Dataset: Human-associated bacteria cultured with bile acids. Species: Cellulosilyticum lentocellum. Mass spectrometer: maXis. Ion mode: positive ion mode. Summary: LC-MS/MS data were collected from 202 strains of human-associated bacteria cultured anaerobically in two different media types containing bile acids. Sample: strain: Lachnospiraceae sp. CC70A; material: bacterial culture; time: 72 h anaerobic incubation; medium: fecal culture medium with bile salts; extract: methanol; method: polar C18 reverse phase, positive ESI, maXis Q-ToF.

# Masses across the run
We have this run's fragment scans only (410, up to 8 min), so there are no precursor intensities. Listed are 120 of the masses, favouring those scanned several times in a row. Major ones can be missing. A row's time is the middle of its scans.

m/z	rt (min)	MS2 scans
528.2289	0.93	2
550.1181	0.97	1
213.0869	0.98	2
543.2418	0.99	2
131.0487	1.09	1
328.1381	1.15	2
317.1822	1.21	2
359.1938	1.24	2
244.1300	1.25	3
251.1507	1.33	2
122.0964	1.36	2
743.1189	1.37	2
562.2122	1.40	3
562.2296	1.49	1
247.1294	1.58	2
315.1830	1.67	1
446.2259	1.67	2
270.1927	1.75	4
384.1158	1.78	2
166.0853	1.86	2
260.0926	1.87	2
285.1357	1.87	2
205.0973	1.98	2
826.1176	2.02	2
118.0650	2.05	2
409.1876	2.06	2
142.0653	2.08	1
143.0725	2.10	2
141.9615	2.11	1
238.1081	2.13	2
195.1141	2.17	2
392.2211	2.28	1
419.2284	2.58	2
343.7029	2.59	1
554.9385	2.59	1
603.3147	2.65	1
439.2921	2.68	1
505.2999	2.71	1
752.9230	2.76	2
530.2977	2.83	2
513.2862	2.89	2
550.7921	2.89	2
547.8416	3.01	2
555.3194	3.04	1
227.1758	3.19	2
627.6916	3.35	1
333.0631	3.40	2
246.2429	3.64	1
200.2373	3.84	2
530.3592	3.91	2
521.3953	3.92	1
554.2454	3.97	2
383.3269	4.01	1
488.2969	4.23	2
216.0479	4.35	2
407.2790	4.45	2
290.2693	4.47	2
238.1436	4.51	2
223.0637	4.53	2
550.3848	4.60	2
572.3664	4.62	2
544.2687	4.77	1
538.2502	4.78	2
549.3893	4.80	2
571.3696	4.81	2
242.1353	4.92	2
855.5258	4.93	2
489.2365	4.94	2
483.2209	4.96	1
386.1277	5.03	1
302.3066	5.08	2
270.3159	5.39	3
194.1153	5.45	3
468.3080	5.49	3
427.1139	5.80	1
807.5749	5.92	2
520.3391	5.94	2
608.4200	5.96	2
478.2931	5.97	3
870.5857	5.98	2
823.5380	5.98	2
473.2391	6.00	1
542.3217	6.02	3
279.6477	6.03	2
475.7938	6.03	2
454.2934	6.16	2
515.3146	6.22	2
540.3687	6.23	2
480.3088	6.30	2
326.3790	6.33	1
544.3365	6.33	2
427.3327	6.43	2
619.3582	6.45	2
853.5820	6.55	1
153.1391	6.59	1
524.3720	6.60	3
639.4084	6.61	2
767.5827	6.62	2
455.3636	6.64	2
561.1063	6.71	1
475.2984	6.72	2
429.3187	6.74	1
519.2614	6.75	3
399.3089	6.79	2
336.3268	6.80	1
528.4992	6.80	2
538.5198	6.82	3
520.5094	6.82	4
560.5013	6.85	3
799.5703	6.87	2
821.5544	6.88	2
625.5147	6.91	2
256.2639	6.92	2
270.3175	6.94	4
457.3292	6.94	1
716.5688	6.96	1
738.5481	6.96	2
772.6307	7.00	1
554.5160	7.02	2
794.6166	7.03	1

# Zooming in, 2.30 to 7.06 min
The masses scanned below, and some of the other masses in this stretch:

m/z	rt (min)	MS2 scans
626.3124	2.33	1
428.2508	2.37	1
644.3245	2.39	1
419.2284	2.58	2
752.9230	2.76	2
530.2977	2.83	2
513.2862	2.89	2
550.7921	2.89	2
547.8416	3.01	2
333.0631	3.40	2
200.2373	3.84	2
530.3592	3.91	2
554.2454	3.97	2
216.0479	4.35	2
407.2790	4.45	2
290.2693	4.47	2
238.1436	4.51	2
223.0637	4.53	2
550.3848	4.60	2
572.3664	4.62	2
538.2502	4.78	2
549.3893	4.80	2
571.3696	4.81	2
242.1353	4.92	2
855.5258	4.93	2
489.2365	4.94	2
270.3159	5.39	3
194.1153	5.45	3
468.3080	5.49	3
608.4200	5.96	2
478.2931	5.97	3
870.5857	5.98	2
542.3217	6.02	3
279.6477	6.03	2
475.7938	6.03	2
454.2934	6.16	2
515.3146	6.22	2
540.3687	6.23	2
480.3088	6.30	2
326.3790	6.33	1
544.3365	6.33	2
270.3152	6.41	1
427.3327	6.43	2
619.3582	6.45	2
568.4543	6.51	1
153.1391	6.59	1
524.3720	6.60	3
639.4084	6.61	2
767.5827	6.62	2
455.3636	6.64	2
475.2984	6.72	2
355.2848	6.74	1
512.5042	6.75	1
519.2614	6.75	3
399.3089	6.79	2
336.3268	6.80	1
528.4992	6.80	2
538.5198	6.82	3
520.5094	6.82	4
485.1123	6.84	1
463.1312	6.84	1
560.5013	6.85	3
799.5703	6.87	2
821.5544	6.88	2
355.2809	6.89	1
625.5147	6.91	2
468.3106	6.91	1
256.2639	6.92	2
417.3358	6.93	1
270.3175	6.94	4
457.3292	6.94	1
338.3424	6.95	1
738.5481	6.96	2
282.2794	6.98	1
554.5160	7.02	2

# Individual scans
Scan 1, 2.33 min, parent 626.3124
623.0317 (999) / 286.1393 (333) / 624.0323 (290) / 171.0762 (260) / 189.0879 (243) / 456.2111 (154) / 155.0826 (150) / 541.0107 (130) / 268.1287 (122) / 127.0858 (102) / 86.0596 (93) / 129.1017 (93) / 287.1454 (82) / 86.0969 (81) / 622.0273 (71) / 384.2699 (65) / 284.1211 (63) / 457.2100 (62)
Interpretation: Best ion formula, uncertain: C27H44N7O10+. Another ion of the same compound would help confirm this. Some main peaks are unassigned, so the spectrum may be mixed.

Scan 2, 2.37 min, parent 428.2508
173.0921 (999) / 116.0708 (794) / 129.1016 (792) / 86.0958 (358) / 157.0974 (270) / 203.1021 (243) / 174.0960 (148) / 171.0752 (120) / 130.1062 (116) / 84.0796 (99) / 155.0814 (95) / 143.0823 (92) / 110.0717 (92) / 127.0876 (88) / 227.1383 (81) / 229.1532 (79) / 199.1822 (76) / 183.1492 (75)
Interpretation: Likely formula C19H33N5O6 ([M+H]+, ion C19H34N5O6+).
Peak formulas, by exact mass:
- 86.0958 C5H12N+
- 110.0717 C5H8N3+
- 116.0708 C5H10NO2+
- 129.1016 C6H13N2O+
- 143.0823 C6H11N2O2+
- 155.0814 C7H11N2O2+
- 157.0974 C7H13N2O2+
- 171.0752 C7H11N2O3+
- 173.0921 C7H13N2O3+
- 183.1492 C10H19N2O+
- 203.1021 C8H15N2O4+
- 227.1383 C11H19N2O3+
Chance of each structure for C19H33N5O6 [M+H]+:
- 0.10 CC(C)C(NC(=O)CN)C(=O)NC(C(=O)NCC(=O)N1CCCC1C(=O)O)C(C)C (in silico)
- 0.90 not listed

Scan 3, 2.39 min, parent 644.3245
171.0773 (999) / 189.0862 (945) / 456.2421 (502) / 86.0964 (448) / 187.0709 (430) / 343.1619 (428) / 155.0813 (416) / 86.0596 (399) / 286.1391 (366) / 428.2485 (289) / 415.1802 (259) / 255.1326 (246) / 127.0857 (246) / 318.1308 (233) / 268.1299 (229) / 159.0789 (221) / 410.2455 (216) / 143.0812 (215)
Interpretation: Likely formula C27H45N7O11 ([M+H]+, ion C27H46N7O11+).
Peak formulas, by exact mass:
- 86.0596 C4H8NO+
- 86.0964 C5H12N+
- 127.0857 C6H11N2O+
- 143.0812 C6H11N2O2+
- 155.0813 C7H11N2O2+
- 159.0789 C9H9N3+•
- 187.0709 C7H11N2O4+
- 189.0862 C7H13N2O4+
- 255.1326 C12H19N2O4+
- 268.1299 C13H14N7+
- 286.1391 C12H20N3O5+
- 318.1308 C13H16N7O3+

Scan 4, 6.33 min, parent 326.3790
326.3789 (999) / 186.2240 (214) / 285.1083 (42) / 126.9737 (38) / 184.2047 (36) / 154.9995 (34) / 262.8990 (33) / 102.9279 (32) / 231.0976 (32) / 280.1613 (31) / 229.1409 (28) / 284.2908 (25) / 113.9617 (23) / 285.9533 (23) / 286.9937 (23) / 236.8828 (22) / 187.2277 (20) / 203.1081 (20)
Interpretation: Best ion formula, uncertain: C22H48N+.

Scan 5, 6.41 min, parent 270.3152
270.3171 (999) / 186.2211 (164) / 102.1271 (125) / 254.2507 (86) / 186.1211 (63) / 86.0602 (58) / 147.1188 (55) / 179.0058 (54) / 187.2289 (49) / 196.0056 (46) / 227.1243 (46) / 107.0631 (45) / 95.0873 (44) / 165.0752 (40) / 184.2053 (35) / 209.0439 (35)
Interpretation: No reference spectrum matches. No confident formula. Low-mass fragments fit 102.1271 C6H16N+.

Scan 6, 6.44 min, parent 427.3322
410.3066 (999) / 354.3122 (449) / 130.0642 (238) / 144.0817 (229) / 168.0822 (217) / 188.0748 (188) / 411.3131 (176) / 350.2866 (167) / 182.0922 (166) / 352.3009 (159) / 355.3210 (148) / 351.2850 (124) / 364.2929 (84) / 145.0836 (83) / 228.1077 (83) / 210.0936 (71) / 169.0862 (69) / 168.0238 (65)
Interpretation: Best ion formula, uncertain: C27H43N2O2+. A better scan would help confirm this.

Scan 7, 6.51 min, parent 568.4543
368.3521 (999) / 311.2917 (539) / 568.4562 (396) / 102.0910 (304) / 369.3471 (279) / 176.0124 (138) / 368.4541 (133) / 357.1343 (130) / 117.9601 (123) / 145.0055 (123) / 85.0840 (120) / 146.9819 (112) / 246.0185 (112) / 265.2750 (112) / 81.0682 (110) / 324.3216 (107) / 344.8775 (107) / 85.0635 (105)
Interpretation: Best ion formula, uncertain: C33H62NO6+. A better scan would help confirm this.

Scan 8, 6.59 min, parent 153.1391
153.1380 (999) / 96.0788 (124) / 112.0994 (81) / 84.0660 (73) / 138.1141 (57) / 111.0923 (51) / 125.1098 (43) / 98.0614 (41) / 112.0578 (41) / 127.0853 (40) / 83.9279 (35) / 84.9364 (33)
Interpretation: Composition C9H17N2+; not identified further. A better scan would help confirm this.

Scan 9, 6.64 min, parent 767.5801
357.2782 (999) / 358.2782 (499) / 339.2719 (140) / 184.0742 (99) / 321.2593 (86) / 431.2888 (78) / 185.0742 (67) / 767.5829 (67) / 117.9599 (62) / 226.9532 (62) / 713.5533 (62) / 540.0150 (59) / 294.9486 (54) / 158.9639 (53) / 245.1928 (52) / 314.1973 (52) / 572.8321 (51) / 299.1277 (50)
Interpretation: [M+H]+ of C48H78O7; a weak lead is CC(CCC(=O)OC1CC2CC(O)CCC2(C)C2CCC3(C)C(C(C)CCC(=O)O)CCC3C12)C1CCC2C3C(O)CC4CC(O)CCC4(C)C3CCC12C or something close to it.
Peak formulas, by exact mass:
- 299.1277 C18H19O4+
- 357.2782 C24H37O2+
- 767.5829 C48H79O7+ precursor

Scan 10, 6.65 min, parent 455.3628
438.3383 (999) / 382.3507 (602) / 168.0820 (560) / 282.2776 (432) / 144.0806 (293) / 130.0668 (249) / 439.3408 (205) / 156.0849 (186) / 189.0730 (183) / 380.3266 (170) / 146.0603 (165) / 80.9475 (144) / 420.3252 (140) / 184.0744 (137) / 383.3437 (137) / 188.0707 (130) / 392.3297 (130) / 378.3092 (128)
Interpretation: Best ion formula, uncertain: C29H47N2O2+. A better scan would help confirm this.

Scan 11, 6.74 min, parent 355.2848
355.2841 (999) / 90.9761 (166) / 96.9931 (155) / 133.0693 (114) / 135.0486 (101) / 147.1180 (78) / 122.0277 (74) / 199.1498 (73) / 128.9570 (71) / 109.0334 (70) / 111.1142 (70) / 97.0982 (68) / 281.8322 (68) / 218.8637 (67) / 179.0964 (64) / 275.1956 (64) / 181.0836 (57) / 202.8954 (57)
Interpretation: Best ion formula, uncertain: C21H39O4+. A better scan would help confirm this.

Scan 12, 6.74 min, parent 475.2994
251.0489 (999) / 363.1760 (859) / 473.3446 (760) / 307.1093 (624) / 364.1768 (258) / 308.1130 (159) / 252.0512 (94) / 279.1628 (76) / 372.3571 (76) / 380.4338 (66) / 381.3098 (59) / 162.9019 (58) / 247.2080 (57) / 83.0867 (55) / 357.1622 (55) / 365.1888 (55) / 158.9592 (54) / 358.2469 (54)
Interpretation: Best ion formula, uncertain: C28H44O4P+. A better scan would help confirm this.

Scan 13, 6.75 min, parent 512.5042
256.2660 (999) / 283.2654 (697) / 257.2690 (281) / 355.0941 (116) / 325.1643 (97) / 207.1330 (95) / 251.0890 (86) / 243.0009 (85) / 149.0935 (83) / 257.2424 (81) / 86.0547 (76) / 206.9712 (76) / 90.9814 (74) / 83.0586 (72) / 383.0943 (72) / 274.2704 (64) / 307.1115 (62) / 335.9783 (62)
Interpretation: Composition C32H66NO3+; not identified further. A better scan would help confirm this.

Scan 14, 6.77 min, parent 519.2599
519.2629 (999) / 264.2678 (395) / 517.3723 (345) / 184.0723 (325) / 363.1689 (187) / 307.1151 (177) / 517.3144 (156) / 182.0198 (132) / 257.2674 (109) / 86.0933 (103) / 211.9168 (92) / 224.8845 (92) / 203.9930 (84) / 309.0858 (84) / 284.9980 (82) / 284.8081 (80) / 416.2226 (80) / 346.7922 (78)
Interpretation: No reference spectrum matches. No confident formula.

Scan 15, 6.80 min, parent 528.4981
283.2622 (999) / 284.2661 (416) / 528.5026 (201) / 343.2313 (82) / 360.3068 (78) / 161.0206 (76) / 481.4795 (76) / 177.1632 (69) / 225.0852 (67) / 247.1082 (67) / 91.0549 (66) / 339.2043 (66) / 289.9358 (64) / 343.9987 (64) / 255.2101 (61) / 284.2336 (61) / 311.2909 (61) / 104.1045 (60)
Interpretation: Best ion formula, uncertain: C32H66NO4+.
Peak formulas, by exact mass:
- 91.0549 C7H7+
- 177.1632 C13H21+
- 255.2101 C19H27+
- 283.2622 C18H35O2+
- 528.5026 C32H66NO4+ precursor

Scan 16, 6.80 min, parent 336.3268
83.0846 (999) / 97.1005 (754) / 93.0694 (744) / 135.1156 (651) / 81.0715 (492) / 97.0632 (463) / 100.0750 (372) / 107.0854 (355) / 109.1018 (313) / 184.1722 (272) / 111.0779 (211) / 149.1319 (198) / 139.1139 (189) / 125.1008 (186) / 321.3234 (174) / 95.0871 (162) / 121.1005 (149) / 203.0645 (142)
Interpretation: Best ion formula, uncertain: C22H42NO+.
Peak formulas, by exact mass:
- 83.0846 C6H11+
- 93.0694 C7H9+
- 97.1005 C7H13+
- 100.0750 C5H10NO+
- 107.0854 C8H11+
- 109.1018 C8H13+
- 121.1005 C9H13+
- 135.1156 C10H15+
- 149.1319 C11H17+

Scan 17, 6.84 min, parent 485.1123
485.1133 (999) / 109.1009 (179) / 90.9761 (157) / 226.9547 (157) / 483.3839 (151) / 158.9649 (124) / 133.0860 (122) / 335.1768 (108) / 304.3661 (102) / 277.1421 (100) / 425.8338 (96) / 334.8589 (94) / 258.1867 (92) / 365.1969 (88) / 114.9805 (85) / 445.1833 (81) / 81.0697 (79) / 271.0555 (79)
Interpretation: Composition C23H21F3N2NaO3S+; not identified further. Another ion of the same compound would help confirm this.

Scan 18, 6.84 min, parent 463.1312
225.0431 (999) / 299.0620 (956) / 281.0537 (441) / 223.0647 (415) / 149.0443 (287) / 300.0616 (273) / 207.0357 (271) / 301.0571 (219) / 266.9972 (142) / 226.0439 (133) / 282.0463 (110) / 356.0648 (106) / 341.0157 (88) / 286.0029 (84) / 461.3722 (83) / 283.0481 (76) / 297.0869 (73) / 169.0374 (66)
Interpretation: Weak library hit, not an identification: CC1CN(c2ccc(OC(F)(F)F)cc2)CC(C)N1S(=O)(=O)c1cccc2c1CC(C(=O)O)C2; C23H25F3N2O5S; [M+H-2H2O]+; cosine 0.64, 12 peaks. No confident formula. Low-mass fragments fit 149.0443 C5H9O5+.

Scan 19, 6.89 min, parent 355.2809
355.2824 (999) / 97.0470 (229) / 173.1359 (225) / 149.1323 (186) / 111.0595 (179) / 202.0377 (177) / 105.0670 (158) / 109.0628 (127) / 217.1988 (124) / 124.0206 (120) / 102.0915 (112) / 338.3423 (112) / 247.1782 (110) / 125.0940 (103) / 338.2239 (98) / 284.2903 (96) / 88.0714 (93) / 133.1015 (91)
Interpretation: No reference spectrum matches. No confident formula. Low-mass fragments fit 149.1323 C11H17+, 133.1015 C10H13+, 102.0915 C5H12NO+.

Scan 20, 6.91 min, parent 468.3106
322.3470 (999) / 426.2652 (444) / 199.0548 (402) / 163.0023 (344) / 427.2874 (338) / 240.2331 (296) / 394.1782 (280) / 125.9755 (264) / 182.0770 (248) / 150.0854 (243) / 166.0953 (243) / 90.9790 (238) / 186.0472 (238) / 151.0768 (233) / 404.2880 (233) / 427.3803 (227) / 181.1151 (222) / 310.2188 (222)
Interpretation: Best ion formula, uncertain: C29H42NO4+. A better scan would help confirm this. Some main peaks are unassigned, so the spectrum may be mixed.

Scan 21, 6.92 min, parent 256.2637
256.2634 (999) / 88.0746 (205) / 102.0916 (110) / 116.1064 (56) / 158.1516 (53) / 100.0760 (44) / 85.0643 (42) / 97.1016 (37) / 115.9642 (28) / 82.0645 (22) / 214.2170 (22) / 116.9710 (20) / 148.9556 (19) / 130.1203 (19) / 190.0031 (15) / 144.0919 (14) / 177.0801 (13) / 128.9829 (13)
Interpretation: Likely formula C16H33NO ([M+H]+, ion C16H34NO+).
Peak formulas, by exact mass:
- 82.0645 C5H8N+
- 85.0643 C5H9O+
- 88.0746 C4H10NO+
- 97.1016 C7H13+
- 100.0760 C5H10NO+
- 102.0916 C5H12NO+
- 116.1064 C6H14NO+
- 214.2170 C13H28NO+
- 256.2634 C16H34NO+ precursor

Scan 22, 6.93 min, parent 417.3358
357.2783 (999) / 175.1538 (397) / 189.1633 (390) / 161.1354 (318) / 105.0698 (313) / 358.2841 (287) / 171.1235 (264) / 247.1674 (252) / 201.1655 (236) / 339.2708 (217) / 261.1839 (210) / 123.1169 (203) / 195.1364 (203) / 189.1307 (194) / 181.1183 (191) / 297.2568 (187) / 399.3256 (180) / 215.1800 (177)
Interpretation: Composition C27H45O3+; not identified further.

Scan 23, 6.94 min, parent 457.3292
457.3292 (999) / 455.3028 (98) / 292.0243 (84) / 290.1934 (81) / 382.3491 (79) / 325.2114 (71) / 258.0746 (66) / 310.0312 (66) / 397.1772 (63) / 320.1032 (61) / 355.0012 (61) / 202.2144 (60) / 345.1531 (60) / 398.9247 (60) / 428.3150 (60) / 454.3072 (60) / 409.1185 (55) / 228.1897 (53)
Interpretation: Best ion formula, uncertain: C27H46NaO4+. Another ion of the same compound would help confirm this.

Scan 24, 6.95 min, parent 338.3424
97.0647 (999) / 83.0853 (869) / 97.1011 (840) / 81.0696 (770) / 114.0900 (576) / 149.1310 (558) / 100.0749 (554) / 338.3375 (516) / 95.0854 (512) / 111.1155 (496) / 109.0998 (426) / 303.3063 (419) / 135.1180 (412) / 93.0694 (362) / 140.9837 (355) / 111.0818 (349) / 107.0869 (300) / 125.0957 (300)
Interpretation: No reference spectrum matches. Tentative formulas, best first: C22H44NO+ 0.46. Low-mass fragments fit 125.0957 C8H13O+, 97.1011 C7H13+, 97.0647 C6H9O+, 95.0854 C7H11+, 93.0694 C7H9+, 83.0853 C6H11+, 81.0696 C6H9+.

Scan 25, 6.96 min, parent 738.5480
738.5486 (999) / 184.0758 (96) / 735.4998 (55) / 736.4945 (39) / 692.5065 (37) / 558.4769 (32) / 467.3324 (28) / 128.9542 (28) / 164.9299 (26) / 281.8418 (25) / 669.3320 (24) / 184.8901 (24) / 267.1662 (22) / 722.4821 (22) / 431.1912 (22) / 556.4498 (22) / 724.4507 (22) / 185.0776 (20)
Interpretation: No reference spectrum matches. No confident formula. Neutral losses: C2H6O to 692.5065.

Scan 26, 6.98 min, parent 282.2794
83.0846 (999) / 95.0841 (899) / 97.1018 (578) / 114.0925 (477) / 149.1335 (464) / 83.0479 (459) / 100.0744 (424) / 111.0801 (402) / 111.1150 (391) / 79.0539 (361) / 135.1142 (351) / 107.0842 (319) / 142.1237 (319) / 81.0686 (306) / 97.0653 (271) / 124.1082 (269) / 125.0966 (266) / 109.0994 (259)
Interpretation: Composition C18H36NO+; not identified further.

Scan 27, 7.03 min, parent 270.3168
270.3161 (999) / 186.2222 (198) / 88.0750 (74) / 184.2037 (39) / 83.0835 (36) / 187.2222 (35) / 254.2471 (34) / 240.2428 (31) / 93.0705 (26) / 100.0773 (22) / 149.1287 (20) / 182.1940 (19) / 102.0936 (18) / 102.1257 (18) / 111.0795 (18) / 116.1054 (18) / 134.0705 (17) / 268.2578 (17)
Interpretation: Best ion formula, uncertain: C18H40N+. A better scan would help confirm this.

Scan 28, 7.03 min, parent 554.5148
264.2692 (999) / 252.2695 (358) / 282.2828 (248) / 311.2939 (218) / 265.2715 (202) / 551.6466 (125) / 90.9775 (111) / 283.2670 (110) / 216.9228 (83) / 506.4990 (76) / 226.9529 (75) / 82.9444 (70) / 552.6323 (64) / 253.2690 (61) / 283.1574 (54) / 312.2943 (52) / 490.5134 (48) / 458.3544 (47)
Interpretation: Likely the lipid Cer 34:1;O3 (C34H67NO4, [M+H]+).
Peak formulas, by exact mass:
- 264.2692 C18H34N+
- 311.2939 C20H39O2+

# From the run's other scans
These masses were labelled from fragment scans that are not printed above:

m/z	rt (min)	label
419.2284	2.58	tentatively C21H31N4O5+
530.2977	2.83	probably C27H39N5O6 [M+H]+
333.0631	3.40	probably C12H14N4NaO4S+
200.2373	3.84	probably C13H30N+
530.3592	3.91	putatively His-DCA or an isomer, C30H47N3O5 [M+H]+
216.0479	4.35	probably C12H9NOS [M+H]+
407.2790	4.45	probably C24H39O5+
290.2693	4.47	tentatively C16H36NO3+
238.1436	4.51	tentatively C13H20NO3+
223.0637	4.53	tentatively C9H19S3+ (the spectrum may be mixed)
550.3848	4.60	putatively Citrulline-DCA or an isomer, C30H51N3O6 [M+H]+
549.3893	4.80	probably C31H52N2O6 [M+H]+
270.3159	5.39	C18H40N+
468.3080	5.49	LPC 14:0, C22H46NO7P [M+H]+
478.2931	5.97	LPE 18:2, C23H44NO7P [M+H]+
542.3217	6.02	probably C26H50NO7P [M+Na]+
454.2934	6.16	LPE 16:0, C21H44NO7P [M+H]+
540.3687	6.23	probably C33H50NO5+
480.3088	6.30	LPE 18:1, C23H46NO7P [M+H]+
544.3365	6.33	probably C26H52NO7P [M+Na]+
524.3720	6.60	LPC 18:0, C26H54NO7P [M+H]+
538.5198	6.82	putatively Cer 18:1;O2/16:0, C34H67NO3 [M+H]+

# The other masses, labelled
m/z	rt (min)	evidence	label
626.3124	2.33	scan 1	tentatively C27H44N7O10+ (the spectrum may be mixed)
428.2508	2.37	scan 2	probably C19H33N5O6 [M+H]+
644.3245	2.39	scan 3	probably C27H45N7O11 [M+H]+
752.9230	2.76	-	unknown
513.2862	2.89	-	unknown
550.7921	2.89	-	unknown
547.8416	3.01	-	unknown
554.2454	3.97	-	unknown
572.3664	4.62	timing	probably [M+Na]+ of the molecule that gives 550.3848 (putatively Citrulline-DCA or an isomer)
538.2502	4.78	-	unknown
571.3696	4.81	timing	probably [M+Na]+ of the molecule that gives 549.3893 (C31H52N2O6)
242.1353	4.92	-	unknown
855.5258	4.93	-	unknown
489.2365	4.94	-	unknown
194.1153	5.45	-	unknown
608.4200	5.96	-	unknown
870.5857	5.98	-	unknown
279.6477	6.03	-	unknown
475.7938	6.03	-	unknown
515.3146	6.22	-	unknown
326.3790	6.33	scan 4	tentatively C22H48N+
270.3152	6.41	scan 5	unknown
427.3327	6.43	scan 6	tentatively C27H43N2O2+
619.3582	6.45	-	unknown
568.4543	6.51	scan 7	tentatively C33H62NO6+
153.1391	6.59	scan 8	probably C9H17N2+
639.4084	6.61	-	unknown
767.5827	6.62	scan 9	tentatively CC(CCC(=O)OC1CC2CC(O)CCC2(C)C2CCC3(C)C(C(C)CCC(=O)O)CCC3C12)C1CCC2C3C(O)CC4CC(O)CCC4(C)C3CCC12C or an isomer, C48H78O7 [M+H]+
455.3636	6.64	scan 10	tentatively C29H47N2O2+
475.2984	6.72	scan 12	tentatively C28H44O4P+
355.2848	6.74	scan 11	tentatively C21H39O4+
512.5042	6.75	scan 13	probably C32H66NO3+
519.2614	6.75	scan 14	unknown
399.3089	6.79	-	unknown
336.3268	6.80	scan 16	tentatively C22H42NO+
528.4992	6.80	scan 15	tentatively C32H66NO4+
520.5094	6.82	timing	probably [M+H-H2O]+ of the molecule that gives 538.5198 (putatively Cer 18:1;O2/16:0)
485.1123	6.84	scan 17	probably C23H21F3N2NaO3S+
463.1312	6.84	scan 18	unknown
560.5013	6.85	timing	probably [M+Na]+ of the molecule that gives 538.5198 (putatively Cer 18:1;O2/16:0)
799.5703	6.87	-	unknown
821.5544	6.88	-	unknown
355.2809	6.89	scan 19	unknown
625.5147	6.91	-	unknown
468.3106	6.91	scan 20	tentatively C29H42NO4+ (the spectrum may be mixed)
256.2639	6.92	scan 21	probably C16H33NO [M+H]+
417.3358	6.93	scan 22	probably C27H45O3+
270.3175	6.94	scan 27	tentatively C18H40N+
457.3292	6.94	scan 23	tentatively C27H46NaO4+
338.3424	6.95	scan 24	unknown
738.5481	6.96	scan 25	unknown
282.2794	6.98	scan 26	probably C18H36NO+
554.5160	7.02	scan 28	likely Cer 34:1;O3, C34H67NO4 [M+H]+

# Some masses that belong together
- At 4.60 min, 2 masses probably come from one molecule, putatively Citrulline-DCA or an isomer (C30H51N3O6): 550.3848 [M+H]+ and 572.3664 [M+Na]+.
- At 4.80 min, 2 masses probably come from one molecule, C31H52N2O6: 549.3893 [M+H]+ and 571.3696 [M+Na]+.
- At 6.82 min, 3 masses probably come from one molecule, putatively Cer 18:1;O2/16:0 (C34H67NO3): 538.5198 [M+H]+, 560.5013 [M+Na]+ and 520.5094 [M+H-H2O]+.